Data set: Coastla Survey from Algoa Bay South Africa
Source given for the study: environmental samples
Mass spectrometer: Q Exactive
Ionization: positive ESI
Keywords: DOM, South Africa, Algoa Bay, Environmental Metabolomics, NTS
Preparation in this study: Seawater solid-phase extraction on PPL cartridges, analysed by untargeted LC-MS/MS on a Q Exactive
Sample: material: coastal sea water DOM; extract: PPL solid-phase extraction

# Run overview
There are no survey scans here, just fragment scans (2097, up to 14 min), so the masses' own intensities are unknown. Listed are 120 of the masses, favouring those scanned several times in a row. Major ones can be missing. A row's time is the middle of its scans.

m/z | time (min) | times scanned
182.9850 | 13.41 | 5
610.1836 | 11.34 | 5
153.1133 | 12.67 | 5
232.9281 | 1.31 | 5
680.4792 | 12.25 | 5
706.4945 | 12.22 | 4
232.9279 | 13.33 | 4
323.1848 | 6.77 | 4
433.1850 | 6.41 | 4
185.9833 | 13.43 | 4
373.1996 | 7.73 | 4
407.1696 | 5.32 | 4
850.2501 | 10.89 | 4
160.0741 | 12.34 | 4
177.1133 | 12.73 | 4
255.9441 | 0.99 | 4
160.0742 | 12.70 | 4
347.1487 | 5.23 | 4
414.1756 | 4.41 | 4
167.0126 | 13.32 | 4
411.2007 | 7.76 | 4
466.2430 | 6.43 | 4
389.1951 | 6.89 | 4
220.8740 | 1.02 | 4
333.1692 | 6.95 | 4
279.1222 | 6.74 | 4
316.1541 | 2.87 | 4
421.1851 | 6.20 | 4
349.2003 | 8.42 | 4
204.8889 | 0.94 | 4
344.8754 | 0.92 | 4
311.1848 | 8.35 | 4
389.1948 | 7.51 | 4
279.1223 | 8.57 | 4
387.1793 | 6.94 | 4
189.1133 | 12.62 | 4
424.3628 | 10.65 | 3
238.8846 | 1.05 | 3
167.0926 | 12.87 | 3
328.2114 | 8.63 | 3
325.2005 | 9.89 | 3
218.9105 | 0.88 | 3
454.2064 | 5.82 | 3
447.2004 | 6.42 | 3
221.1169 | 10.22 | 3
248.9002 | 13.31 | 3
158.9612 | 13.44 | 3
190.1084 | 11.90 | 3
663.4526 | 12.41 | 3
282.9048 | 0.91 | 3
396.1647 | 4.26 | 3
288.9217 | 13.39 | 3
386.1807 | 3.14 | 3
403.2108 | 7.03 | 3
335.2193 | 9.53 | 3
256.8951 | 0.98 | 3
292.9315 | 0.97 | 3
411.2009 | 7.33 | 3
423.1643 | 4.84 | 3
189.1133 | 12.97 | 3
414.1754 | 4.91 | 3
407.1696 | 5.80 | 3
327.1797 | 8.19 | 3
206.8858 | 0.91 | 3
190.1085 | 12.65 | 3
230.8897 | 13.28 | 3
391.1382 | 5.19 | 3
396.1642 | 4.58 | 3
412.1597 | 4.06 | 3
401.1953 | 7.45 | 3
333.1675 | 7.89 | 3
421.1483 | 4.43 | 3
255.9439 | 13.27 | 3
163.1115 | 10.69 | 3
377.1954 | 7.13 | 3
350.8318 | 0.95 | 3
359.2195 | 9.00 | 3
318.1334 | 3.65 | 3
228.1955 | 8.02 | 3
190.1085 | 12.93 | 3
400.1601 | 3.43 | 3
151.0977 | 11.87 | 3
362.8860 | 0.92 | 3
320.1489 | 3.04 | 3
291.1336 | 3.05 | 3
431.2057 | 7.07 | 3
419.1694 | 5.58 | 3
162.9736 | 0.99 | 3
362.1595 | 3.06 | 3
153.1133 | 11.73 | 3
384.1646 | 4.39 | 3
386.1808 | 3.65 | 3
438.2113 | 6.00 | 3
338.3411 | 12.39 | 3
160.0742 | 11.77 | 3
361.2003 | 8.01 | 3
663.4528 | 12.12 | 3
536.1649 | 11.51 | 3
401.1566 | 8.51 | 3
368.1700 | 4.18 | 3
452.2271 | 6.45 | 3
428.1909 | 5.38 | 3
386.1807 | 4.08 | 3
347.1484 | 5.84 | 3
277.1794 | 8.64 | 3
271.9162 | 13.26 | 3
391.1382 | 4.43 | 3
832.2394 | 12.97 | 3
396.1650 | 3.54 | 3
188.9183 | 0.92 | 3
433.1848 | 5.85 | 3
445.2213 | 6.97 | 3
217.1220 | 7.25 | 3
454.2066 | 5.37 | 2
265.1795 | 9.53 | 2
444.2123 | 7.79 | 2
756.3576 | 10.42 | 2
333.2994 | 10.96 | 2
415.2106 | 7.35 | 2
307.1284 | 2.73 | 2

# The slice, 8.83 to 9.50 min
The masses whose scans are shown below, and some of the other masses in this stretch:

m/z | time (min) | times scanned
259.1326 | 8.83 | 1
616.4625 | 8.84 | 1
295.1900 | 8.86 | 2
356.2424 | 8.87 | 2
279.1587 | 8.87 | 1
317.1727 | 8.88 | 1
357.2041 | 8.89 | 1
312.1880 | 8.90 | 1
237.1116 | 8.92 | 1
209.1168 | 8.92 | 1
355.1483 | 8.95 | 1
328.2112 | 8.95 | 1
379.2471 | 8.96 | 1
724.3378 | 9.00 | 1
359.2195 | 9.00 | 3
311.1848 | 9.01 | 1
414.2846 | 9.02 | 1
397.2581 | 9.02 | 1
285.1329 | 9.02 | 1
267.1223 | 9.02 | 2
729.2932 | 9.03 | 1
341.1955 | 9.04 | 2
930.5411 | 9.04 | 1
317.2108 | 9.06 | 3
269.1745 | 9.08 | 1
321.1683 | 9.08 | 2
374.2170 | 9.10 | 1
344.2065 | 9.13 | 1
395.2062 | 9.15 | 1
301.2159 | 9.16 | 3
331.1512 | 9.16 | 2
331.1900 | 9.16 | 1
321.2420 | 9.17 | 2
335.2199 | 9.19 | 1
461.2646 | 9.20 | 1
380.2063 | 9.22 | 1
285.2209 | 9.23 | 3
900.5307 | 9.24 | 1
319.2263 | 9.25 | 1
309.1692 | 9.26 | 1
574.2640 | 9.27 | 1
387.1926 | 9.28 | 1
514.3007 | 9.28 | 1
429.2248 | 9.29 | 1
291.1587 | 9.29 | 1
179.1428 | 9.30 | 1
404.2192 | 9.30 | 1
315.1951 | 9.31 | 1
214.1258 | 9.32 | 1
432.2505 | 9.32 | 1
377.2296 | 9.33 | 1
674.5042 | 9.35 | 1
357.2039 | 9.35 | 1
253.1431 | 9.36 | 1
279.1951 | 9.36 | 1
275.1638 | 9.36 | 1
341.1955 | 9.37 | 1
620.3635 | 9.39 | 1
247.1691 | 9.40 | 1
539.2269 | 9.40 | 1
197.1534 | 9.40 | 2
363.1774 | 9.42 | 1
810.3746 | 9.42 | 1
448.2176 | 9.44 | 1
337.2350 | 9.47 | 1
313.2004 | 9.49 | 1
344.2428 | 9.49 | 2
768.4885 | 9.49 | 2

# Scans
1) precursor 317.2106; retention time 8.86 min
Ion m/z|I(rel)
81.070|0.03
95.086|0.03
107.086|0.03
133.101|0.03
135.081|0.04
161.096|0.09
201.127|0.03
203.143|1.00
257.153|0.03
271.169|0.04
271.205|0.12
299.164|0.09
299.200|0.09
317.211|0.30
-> The ion is C20H29O3+. Estimated probability 1.00.
Peak assignments:
- m/z 203.143 C14H19O+
- m/z 271.169 C18H23O2+ loss of C2H6O
- m/z 271.205 C19H27O+ loss of CH2O2
- m/z 299.200 C20H27O2+ loss of H2O
- m/z 317.211 C20H29O3+ (precursor)

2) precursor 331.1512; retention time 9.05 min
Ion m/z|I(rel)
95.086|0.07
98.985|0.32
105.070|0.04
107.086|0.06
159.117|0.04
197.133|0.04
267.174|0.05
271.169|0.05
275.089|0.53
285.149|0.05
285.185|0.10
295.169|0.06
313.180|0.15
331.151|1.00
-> Best ion formula, uncertain: C17H24NaO5+. Estimated probability 0.65.
Peak assignments:
- m/z 95.086 C7H11+
- m/z 105.070 C8H9+
- m/z 107.086 C8H11+
- m/z 159.117 C12H15+
- m/z 197.133 C15H17+
- m/z 275.089 C13H16NaO5+ loss of C4H8
- m/z 331.151 C17H24NaO5+ (precursor)

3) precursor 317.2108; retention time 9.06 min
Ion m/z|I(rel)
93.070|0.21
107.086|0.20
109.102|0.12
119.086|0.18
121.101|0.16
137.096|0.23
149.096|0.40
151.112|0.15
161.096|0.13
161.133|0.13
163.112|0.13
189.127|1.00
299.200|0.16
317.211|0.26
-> The ion is C20H29O3+. Estimated probability 1.00.
Peak assignments:
- m/z 93.070 C7H9+
- m/z 107.086 C8H11+
- m/z 109.102 C8H13+
- m/z 119.086 C9H11+
- m/z 121.101 C9H13+
- m/z 137.096 C9H13O+
- m/z 149.096 C10H13O+
- m/z 151.112 C10H15O+
- m/z 161.133 C12H17+
- m/z 163.112 C11H15O+
- m/z 189.127 C13H17O+
- m/z 299.200 C20H27O2+ loss of H2O
- m/z 317.211 C20H29O3+ (precursor)

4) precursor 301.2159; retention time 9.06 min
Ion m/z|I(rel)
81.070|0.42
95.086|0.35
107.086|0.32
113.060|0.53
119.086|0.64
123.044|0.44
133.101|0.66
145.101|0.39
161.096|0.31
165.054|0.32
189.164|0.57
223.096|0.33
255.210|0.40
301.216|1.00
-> The ion is C20H29O2+. Estimated probability 1.00.
Peak assignments:
- m/z 81.070 C6H9+
- m/z 95.086 C7H11+
- m/z 107.086 C8H11+
- m/z 113.060 C6H9O2+
- m/z 119.086 C9H11+
- m/z 123.044 C7H7O2+
- m/z 145.101 C11H13+
- m/z 189.164 C14H21+
- m/z 255.210 C19H27+ loss of CH2O2
- m/z 301.216 C20H29O2+ (precursor)

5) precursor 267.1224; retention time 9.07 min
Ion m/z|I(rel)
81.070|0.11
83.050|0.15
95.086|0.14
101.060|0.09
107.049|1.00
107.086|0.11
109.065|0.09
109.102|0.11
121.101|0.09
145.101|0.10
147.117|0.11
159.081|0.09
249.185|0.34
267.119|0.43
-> The ion is C14H19O5+. Estimated probability 0.99.
Peak assignments:
- m/z 81.070 C6H9+
- m/z 83.050 C5H7O+
- m/z 95.086 C7H11+
- m/z 101.060 C5H9O2+
- m/z 107.049 C7H7O+
- m/z 107.086 C8H11+
- m/z 109.065 C7H9O+
- m/z 109.102 C8H13+
- m/z 121.101 C9H13+
- m/z 145.101 C11H13+
- m/z 147.117 C11H15+
- m/z 159.081 C11H11O+

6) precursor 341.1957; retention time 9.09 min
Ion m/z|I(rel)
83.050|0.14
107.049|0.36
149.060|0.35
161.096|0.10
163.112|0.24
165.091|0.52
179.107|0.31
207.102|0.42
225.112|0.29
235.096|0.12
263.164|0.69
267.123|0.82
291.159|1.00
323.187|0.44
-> The ion is C18H29O6+. Estimated probability 0.99.
Peak assignments:
- m/z 83.050 C5H7O+
- m/z 107.049 C7H7O+
- m/z 149.060 C9H9O2+
- m/z 163.112 C11H15O+
- m/z 165.091 C10H13O2+
- m/z 179.107 C11H15O2+
- m/z 207.102 C12H15O3+
- m/z 225.112 C12H17O4+
- m/z 263.164 C16H23O3+ loss of C2H6O3
- m/z 267.123 C14H19O5+ loss of C4H10O
- m/z 291.159 C17H23O4+
- m/z 323.187 C18H27O5+ loss of H2O

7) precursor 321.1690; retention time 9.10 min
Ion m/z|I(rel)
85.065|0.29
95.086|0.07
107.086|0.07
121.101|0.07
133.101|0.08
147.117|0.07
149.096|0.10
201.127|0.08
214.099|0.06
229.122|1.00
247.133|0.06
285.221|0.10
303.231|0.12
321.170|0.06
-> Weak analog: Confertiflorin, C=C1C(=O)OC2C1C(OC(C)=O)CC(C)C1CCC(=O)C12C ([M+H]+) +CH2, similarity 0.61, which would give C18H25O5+. Formula candidates: C18H25O5+ 0.79. Top candidate: [M+H]+ of C18H24O5. Under C18H25O5+: assigned ions: 247.133 C15H19O3+, 229.122 C15H17O2+, 201.127 C14H17O+, 149.096 C10H13O+, 147.117 C11H15+, 121.101 C9H13+, 107.086 C8H11+, 95.086 C7H11+, 85.065 C5H9O+.

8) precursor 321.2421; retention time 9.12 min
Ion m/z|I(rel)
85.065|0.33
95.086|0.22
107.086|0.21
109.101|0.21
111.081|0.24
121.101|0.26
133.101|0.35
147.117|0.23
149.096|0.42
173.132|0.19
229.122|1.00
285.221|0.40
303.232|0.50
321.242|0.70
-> The ion is C20H33O3+. Estimated probability 1.00.
Peak assignments:
- m/z 85.065 C5H9O+
- m/z 95.086 C7H11+
- m/z 107.086 C8H11+
- m/z 109.101 C8H13+
- m/z 111.081 C7H11O+
- m/z 121.101 C9H13+
- m/z 147.117 C11H15+
- m/z 149.096 C10H13O+
- m/z 173.132 C13H17+
- m/z 285.221 C20H29O+ loss of 2 H2O
- m/z 303.232 C20H31O2+ loss of H2O
- m/z 321.242 C20H33O3+ (precursor)

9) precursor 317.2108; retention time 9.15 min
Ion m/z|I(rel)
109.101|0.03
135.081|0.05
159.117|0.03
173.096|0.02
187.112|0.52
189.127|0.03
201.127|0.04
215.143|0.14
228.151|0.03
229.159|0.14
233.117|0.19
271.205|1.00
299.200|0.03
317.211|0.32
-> The ion is C20H29O3+. Estimated probability 1.00.
Peak assignments:
- m/z 187.112 C13H15O+
- m/z 201.127 C14H17O+
- m/z 215.143 C15H19O+
- m/z 229.159 C16H21O+ loss of C4H8O2
- m/z 233.117 C14H17O3+ loss of C6H12
- m/z 271.205 C19H27O+ loss of CH2O2
- m/z 317.211 C20H29O3+ (precursor)

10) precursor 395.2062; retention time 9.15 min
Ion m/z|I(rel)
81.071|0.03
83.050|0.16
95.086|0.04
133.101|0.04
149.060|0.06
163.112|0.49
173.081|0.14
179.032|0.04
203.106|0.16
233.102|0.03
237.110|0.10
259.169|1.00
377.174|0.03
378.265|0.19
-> Best ion formula, uncertain: C21H31O7+. Estimated probability 0.64.
Peak assignments:
- m/z 83.050 C5H7O+
- m/z 95.086 C7H11+
- m/z 149.060 C9H9O2+
- m/z 163.112 C11H15O+
- m/z 173.081 C8H13O4+
- m/z 203.106 C13H15O2+
- m/z 259.169 C17H23O2+

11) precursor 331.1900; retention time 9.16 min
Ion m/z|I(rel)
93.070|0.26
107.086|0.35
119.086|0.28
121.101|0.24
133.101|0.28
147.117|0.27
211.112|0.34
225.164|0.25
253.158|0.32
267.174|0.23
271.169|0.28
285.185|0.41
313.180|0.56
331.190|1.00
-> The ion is C20H27O4+. Estimated probability 1.00.
Peak assignments:
- m/z 93.070 C7H9+
- m/z 107.086 C8H11+
- m/z 119.086 C9H11+
- m/z 121.101 C9H13+
- m/z 147.117 C11H15+
- m/z 211.112 C15H15O+
- m/z 225.164 C17H21+
- m/z 253.158 C18H21O+ loss of C2H6O3
- m/z 267.174 C19H23O+ loss of CH2O2 + H2O
- m/z 271.169 C18H23O2+ loss of C2H4O2
- m/z 285.185 C19H25O2+ loss of CH2O2
- m/z 313.180 C20H25O3+ loss of H2O
- m/z 331.190 C20H27O4+ (precursor)

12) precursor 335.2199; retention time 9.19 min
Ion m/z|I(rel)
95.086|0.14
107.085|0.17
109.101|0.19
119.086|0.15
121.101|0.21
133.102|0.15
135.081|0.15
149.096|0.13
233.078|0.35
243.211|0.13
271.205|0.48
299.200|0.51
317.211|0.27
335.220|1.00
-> Precursor loses H2O to 317.211, 2 H2O to 299.200, CH2O2 + H2O to 271.205. Small ions: 121.101 C9H13+, 119.086 C9H11+, 109.101 C8H13+, 107.085 C8H11+, 95.086 C7H11+.

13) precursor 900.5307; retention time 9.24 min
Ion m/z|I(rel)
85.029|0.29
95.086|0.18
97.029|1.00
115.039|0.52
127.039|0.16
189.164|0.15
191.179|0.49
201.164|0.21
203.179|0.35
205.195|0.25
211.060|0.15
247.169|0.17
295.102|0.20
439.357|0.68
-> Tentatively CC1(C)CCC2(C(=O)O)CCC3(C)C(=CCC4C5(C)CCC(OC6OCC(O)C(O)C6OC6OCC(O)C(OC7OC(CO)C(O)C(O)C7O)C6O)C(C)(C)C5CCC43C)C2C1 or a related isomer (C46H74O16, [M+NH4]+). Estimated probability 0.52.
Peak assignments:
- m/z 85.029 C4H5O2+
- m/z 95.086 C7H11+
- m/z 97.029 C5H5O2+
- m/z 115.039 C5H7O3+
- m/z 127.039 C6H7O3+
- m/z 189.164 C14H21+
- m/z 191.179 C14H23+
- m/z 201.164 C15H21+
- m/z 203.179 C15H23+
- m/z 205.195 C15H25+
- m/z 211.060 C10H11O5+
- m/z 247.169 C16H23O2+
- m/z 295.102 C11H19O9+
- m/z 439.357 C30H47O2+

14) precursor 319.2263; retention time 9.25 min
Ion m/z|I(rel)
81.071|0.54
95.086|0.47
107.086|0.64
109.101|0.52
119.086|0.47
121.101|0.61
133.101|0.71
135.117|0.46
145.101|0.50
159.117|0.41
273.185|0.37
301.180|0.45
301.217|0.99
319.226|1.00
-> The ion is C20H31O3+. Estimated probability 1.00.
Peak assignments:
- m/z 81.071 C6H9+
- m/z 95.086 C7H11+
- m/z 107.086 C8H11+
- m/z 109.101 C8H13+
- m/z 119.086 C9H11+
- m/z 121.101 C9H13+
- m/z 135.117 C10H15+
- m/z 145.101 C11H13+
- m/z 159.117 C12H15+
- m/z 273.185 C18H25O2+ loss of C2H6O
- m/z 301.217 C20H29O2+ loss of H2O
- m/z 319.226 C20H31O3+ (precursor)

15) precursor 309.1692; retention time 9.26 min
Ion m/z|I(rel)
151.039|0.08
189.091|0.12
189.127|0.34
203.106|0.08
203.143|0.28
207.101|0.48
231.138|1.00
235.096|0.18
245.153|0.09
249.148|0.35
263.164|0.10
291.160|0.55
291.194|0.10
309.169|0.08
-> The ion is C17H25O5+. Estimated probability 1.00.
Peak assignments:
- m/z 151.039 C8H7O3+
- m/z 189.091 C12H13O2+
- m/z 189.127 C13H17O+
- m/z 203.106 C13H15O2+
- m/z 203.143 C14H19O+
- m/z 207.101 C12H15O3+
- m/z 231.138 C15H19O2+ loss of C2H6O3
- m/z 235.096 C13H15O4+ loss of C4H10O
- m/z 245.153 C16H21O2+ loss of CH2O2 + H2O
- m/z 249.148 C15H21O3+ loss of C2H4O2
- m/z 263.164 C16H23O3+ loss of CH2O2
- m/z 291.160 C17H23O4+ loss of H2O
- m/z 309.169 C17H25O5+ (precursor)

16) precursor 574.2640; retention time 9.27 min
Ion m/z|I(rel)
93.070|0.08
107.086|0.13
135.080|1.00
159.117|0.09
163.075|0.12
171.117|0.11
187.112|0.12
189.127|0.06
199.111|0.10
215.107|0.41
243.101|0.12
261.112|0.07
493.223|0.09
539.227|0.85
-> C30H40NO10+; most likely C30H36O10 as [M+NH4]+. No structure assigned. Estimated probability 0.77.
Peak assignments:
- m/z 93.070 C7H9+
- m/z 107.086 C8H11+
- m/z 159.117 C12H15+
- m/z 163.075 C10H11O2+
- m/z 171.117 C13H15+
- m/z 187.112 C13H15O+
- m/z 189.127 C13H17O+
- m/z 199.111 C14H15O+
- m/z 215.107 C14H15O2+
- m/z 243.101 C15H15O3+
- m/z 493.223 C29H33O7+
- m/z 539.227 C30H35O9+ loss of H2O + NH3

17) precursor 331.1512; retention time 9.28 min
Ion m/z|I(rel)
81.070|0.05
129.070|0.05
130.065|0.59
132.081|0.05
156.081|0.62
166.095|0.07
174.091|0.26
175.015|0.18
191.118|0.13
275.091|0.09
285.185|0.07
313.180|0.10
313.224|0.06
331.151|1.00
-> Best ion formula, uncertain: C17H24NaO5+. A better scan would help confirm this. Some main peaks are unassigned, so the spectrum may be mixed.

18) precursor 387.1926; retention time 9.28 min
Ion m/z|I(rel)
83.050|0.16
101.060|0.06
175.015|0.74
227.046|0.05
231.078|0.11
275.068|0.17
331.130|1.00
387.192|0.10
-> Best ion formula, uncertain: C21H27N2O5+. Estimated probability 0.75.
Peak assignments:
- m/z 83.050 C5H7O+
- m/z 101.060 C5H9O2+
- m/z 227.046 C12H7N2O3+
- m/z 275.068 C13H11N2O5+
- m/z 331.130 C17H19N2O5+ loss of C4H8
- m/z 387.192 C21H27N2O5+ (precursor)

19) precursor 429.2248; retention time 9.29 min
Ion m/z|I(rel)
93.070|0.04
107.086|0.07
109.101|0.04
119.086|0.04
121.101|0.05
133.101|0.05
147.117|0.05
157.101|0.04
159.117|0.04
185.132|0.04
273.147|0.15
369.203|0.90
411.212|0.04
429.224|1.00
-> Best ion formula, uncertain: C23H34NaO6+. A better scan would help confirm this. Estimated probability 0.82.
Peak assignments:
- m/z 93.070 C7H9+
- m/z 107.086 C8H11+
- m/z 109.101 C8H13+
- m/z 119.086 C9H11+
- m/z 121.101 C9H13+
- m/z 147.117 C11H15+
- m/z 157.101 C12H13+
- m/z 159.117 C12H15+
- m/z 185.132 C14H17+
- m/z 273.147 C15H22NaO3+
- m/z 369.203 C21H30NaO4+ loss of C2H4O2
- m/z 429.224 C23H34NaO6+ (precursor)

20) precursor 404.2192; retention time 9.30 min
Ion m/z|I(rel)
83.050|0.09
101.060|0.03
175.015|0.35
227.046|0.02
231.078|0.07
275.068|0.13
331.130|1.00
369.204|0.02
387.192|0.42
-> Reads as metal adduct ion. Estimated probability 0.57.

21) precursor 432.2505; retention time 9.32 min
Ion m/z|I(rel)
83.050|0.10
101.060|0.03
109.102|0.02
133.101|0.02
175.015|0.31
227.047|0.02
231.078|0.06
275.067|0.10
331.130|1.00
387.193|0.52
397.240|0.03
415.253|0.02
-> Formula candidates: C21H39NO6P+ 0.42. Small ions: 83.050 C5H7O+.

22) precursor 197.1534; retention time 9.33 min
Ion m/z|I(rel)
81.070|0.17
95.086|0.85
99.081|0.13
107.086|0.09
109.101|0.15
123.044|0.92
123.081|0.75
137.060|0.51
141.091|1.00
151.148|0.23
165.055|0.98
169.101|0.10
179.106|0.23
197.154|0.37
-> The ion is C12H21O2+. Estimated probability 1.00.
Peak assignments:
- m/z 81.070 C6H9+
- m/z 95.086 C7H11+
- m/z 99.081 C6H11O+ loss of C6H10O
- m/z 107.086 C8H11+ loss of C4H10O2
- m/z 109.101 C8H13+ loss of C4H8O2
- m/z 123.081 C8H11O+ loss of C4H10O
- m/z 141.091 C8H13O2+ loss of C4H8
- m/z 151.148 C11H19+ loss of CH2O2
- m/z 197.154 C12H21O2+ (precursor)

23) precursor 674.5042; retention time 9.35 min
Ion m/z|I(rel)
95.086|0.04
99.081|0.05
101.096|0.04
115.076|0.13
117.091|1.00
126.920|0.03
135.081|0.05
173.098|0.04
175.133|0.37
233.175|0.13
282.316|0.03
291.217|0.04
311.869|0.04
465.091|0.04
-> Likely PPG (11), CC(O)COC(C)COC(C)COC(C)COC(C)COC(C)COC(C)COC(C)COC(C)COC(C)COC(C)CO (C33H68O12, [M+NH4]+). Estimated probability 0.70.
Ranked candidates for C33H68O12 [M+NH4]+:
- 0.70 PPG (11), CC(O)COC(C)COC(C)COC(C)COC(C)COC(C)COC(C)COC(C)COC(C)COC(C)COC(C)CO
- 0.30 other
Peak assignments:
- m/z 99.081 C6H11O+
- m/z 101.096 C6H13O+
- m/z 115.076 C6H11O2+
- m/z 117.091 C6H13O2+
- m/z 175.133 C9H19O3+
- m/z 233.175 C12H25O4+

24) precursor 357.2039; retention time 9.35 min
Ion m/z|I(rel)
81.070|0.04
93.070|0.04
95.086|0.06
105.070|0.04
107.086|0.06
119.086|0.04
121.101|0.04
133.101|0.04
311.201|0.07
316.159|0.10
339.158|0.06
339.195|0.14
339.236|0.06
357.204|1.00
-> Best ion formula, uncertain: C20H30NaO4+. Another ion of the same compound would help confirm this. Estimated probability 0.75.
Peak assignments:
- m/z 81.070 C6H9+
- m/z 93.070 C7H9+
- m/z 95.086 C7H11+
- m/z 105.070 C8H9+
- m/z 107.086 C8H11+
- m/z 119.086 C9H11+
- m/z 121.101 C9H13+
- m/z 339.195 C20H28NaO3+ loss of H2O
- m/z 357.204 C20H30NaO4+ (precursor)

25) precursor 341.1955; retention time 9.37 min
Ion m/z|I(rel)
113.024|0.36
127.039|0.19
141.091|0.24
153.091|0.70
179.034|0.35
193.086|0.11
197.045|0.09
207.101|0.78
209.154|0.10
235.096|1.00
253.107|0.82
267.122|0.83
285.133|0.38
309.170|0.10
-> The ion is C18H29O6+. Estimated probability 0.91.
Peak assignments:
- m/z 113.024 C5H5O3+
- m/z 127.039 C6H7O3+
- m/z 141.091 C8H13O2+
- m/z 153.091 C9H13O2+
- m/z 179.034 C9H7O4+
- m/z 193.086 C11H13O3+
- m/z 197.045 C9H9O5+
- m/z 207.101 C12H15O3+
- m/z 209.154 C13H21O2+
- m/z 253.107 C13H17O5+ loss of C5H12O
- m/z 267.122 C14H19O5+ loss of C4H10O
- m/z 285.133 C14H21O6+ loss of C4H8
- m/z 309.170 C17H25O5+ loss of CH4O

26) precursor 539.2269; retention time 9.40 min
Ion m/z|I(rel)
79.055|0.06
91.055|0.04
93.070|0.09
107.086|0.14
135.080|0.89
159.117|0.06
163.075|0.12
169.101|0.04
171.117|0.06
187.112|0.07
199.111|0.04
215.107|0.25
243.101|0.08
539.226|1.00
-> Formula candidates: C30H35O9+ 0.82. Under C30H35O9+: peaks explained: 215.107 C14H15O2+, 187.112 C13H15O+, 171.117 C13H15+, 169.101 C13H13+, 163.075 C10H11O2+, 159.117 C12H15+, 107.086 C8H11+, 93.070 C7H9+, 91.055 C7H7+, 79.055 C6H7+.

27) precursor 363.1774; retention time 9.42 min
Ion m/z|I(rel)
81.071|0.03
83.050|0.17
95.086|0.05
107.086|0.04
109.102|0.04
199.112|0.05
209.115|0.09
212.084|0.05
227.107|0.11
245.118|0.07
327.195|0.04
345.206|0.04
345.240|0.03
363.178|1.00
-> C18H28NaO6+; most likely C18H28O6 as [M+Na]+. No structure assigned. Another ion of the same compound would help confirm this. Estimated probability 0.78.
Peak assignments:
- m/z 81.071 C6H9+
- m/z 83.050 C5H7O+
- m/z 95.086 C7H11+
- m/z 107.086 C8H11+
- m/z 109.102 C8H13+
- m/z 199.112 C14H15O+
- m/z 209.115 C10H18NaO3+
- m/z 227.107 C15H15O2+
- m/z 245.118 C15H17O3+
- m/z 363.178 C18H28NaO6+ (precursor)

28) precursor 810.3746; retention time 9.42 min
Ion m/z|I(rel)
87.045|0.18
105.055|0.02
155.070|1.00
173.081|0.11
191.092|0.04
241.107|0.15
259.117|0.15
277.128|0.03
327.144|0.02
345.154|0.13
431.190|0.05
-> Likely CC(O)CC(=O)OC(C)CC(=O)OC(C)CC(=O)OC(C)CC(=O)OC(C)CC(=O)OC(C)CC(=O)OC(C)CC(=O)OC(C)CC(=O)OC(C)CC(=O)O (C36H56O19, [M+NH4]+). Estimated probability 0.75.
Ranked candidates for C36H56O19 [M+NH4]+:
- 0.75 CC(O)CC(=O)OC(C)CC(=O)OC(C)CC(=O)OC(C)CC(=O)OC(C)CC(=O)OC(C)CC(=O)OC(C)CC(=O)OC(C)CC(=O)OC(C)CC(=O)O
- 0.25 other
Peak assignments:
- m/z 87.045 C4H7O2+
- m/z 155.070 C8H11O3+
- m/z 173.081 C8H13O4+
- m/z 191.092 C8H15O5+
- m/z 241.107 C12H17O5+
- m/z 259.117 C12H19O6+
- m/z 345.154 C16H25O8+

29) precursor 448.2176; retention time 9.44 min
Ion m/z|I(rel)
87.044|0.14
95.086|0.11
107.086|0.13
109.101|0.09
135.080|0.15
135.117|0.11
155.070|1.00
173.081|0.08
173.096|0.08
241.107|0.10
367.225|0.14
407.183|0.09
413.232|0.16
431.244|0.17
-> Tentatively CC1CC(=O)OC(C)CC(=O)OC(C)CC(=O)OC(C)CC(=O)OC(C)CC(=O)O1 or a related isomer (C20H30O10, [M+NH4]+). Estimated probability 0.50.
Ranked candidates for C20H30O10 [M+NH4]+:
- 0.44 CC1CC(=O)OC(C)CC(=O)OC(C)CC(=O)OC(C)CC(=O)OC(C)CC(=O)O1
- 0.56 other
Peak assignments:
- m/z 87.044 C4H7O2+
- m/z 95.086 C7H11+
- m/z 107.086 C8H11+
- m/z 109.101 C8H13+
- m/z 135.117 C10H15+
- m/z 155.070 C8H11O3+
- m/z 173.081 C8H13O4+
- m/z 173.096 C12H13O+
- m/z 241.107 C12H17O5+

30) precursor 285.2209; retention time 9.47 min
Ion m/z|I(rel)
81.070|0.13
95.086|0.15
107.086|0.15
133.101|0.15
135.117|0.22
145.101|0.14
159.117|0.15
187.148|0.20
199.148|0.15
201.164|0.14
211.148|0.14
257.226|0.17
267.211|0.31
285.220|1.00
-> The ion is C20H29O+. Estimated probability 1.00.
Peak assignments:
- m/z 81.070 C6H9+
- m/z 95.086 C7H11+
- m/z 107.086 C8H11+
- m/z 135.117 C10H15+
- m/z 145.101 C11H13+
- m/z 159.117 C12H15+
- m/z 187.148 C14H19+ loss of C6H10O
- m/z 199.148 C15H19+ loss of C5H10O
- m/z 201.164 C15H21+ loss of C5H8O
- m/z 211.148 C16H19+ loss of C4H10O
- m/z 257.226 C19H29+ loss of CO
- m/z 267.211 C20H27+ loss of H2O
- m/z 285.220 C20H29O+ (precursor)

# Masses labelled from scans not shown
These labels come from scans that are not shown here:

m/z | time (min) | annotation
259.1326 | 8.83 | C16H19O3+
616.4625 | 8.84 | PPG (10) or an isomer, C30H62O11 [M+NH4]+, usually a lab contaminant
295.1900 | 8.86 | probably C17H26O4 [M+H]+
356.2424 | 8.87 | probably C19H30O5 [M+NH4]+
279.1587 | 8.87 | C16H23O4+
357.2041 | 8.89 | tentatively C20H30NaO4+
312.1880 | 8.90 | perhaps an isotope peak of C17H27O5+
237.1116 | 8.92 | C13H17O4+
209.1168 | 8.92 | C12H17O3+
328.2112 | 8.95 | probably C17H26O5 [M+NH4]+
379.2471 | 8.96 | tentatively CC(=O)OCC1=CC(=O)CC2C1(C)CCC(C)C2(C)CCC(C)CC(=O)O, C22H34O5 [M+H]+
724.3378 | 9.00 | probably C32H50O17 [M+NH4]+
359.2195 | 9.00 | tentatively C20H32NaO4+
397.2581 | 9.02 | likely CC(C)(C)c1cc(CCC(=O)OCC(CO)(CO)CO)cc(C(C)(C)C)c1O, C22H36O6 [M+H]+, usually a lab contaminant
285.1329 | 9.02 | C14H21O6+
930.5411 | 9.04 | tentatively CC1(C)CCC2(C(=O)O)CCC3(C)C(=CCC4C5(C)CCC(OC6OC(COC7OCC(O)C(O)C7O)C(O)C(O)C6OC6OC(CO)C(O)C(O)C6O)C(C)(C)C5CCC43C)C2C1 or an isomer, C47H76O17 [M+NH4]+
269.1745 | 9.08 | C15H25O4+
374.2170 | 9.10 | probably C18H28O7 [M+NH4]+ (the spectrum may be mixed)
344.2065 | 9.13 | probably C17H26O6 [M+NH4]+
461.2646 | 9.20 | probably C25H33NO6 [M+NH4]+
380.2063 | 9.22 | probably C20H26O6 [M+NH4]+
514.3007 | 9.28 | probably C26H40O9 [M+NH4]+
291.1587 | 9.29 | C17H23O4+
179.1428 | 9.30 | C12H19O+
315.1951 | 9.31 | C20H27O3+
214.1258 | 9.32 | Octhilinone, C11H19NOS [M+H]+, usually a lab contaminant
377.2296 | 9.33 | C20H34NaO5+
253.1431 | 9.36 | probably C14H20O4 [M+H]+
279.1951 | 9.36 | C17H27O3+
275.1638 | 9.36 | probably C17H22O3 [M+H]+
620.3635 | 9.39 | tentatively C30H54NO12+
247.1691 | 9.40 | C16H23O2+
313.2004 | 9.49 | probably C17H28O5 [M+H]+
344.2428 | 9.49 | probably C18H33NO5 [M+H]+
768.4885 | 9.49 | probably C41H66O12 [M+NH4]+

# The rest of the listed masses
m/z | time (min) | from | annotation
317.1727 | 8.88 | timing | probably [M+Na]+ of the molecule that gives 295.1900 (C17H26O4)
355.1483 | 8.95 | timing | probably [M+2Na-H]+ of the molecule that gives 328.2112 (C17H26O5)
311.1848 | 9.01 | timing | probably [M+H]+ of the molecule that gives 328.2112 (C17H26O5)
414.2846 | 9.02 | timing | probably [M+NH4]+ of the molecule that gives 397.2581 (C22H36O6), usually a lab contaminant
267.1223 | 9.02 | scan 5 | C14H19O5+
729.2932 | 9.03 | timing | probably [M+Na]+ of the molecule that gives 724.3378 (C32H50O17)
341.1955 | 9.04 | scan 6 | C18H29O6+
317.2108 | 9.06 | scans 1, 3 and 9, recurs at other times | C20H29O3+ (perhaps background, or a peak's tail)
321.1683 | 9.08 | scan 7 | no label
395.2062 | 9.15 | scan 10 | tentatively C21H31O7+
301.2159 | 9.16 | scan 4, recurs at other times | C20H29O2+ (perhaps background, or a peak's tail)
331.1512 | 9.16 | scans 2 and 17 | tentatively C17H24NaO5+
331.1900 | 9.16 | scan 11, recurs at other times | C20H27O4+ (perhaps background, or a peak's tail)
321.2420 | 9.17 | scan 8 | C20H33O3+
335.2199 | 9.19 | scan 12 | no label
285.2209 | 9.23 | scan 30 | C20H29O+
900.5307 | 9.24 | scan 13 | tentatively CC1(C)CCC2(C(=O)O)CCC3(C)C(=CCC4C5(C)CCC(OC6OCC(O)C(O)C6OC6OCC(O)C(OC7OC(CO)C(O)C(O)C7O)C6O)C(C)(C)C5CCC43C)C2C1 or an isomer, C46H74O16 [M+NH4]+
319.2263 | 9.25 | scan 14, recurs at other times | C20H31O3+ (perhaps background, or a peak's tail)
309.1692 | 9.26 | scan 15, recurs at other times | C17H25O5+ (perhaps background, or a peak's tail)
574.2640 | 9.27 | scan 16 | probably C30H36O10 [M+NH4]+
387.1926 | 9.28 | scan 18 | tentatively C21H27N2O5+
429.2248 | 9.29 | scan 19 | tentatively C23H34NaO6+
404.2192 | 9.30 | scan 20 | probably a metal adduct ion
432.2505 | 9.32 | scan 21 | no label
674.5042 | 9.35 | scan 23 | likely PPG (11), C33H68O12 [M+NH4]+, usually a lab contaminant
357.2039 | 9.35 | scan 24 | tentatively C20H30NaO4+
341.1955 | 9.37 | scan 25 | C18H29O6+
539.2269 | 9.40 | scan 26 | no label
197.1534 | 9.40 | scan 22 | C12H21O2+
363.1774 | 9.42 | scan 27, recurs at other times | probably C18H28O6 [M+Na]+ (perhaps background, or a peak's tail)
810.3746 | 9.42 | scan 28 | likely CC(O)CC(=O)OC(C)CC(=O)OC(C)CC(=O)OC(C)CC(=O)OC(C)CC(=O)OC(C)CC(=O)OC(C)CC(=O)OC(C)CC(=O)OC(C)CC(=O)O, C36H56O19 [M+NH4]+, usually a lab contaminant
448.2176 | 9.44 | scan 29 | tentatively CC1CC(=O)OC(C)CC(=O)OC(C)CC(=O)OC(C)CC(=O)OC(C)CC(=O)O1 or an isomer, C20H30O10 [M+NH4]+, usually a lab contaminant
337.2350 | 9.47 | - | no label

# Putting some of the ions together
- At 8.86 min, 2 masses probably come from one molecule, C17H26O4: 295.1900 [M+H]+ and 317.1727 [M+Na]+.
- At 8.95 min, 3 masses probably come from one molecule, C17H26O5: 328.2112 [M+NH4]+, 311.1848 [M+H]+ and 355.1483 [M+2Na-H]+.
- At 9.00 min, 2 masses probably come from one molecule, C32H50O17: 724.3378 [M+NH4]+ and 729.2932 [M+Na]+.
- At 9.02 min, 2 masses probably come from one molecule, likely CC(C)(C)c1cc(CCC(=O)OCC(CO)(CO)CO)cc(C(C)(C)C)c1O (C22H36O6), usually a lab contaminant: 397.2581 [M+H]+ and 414.2846 [M+NH4]+.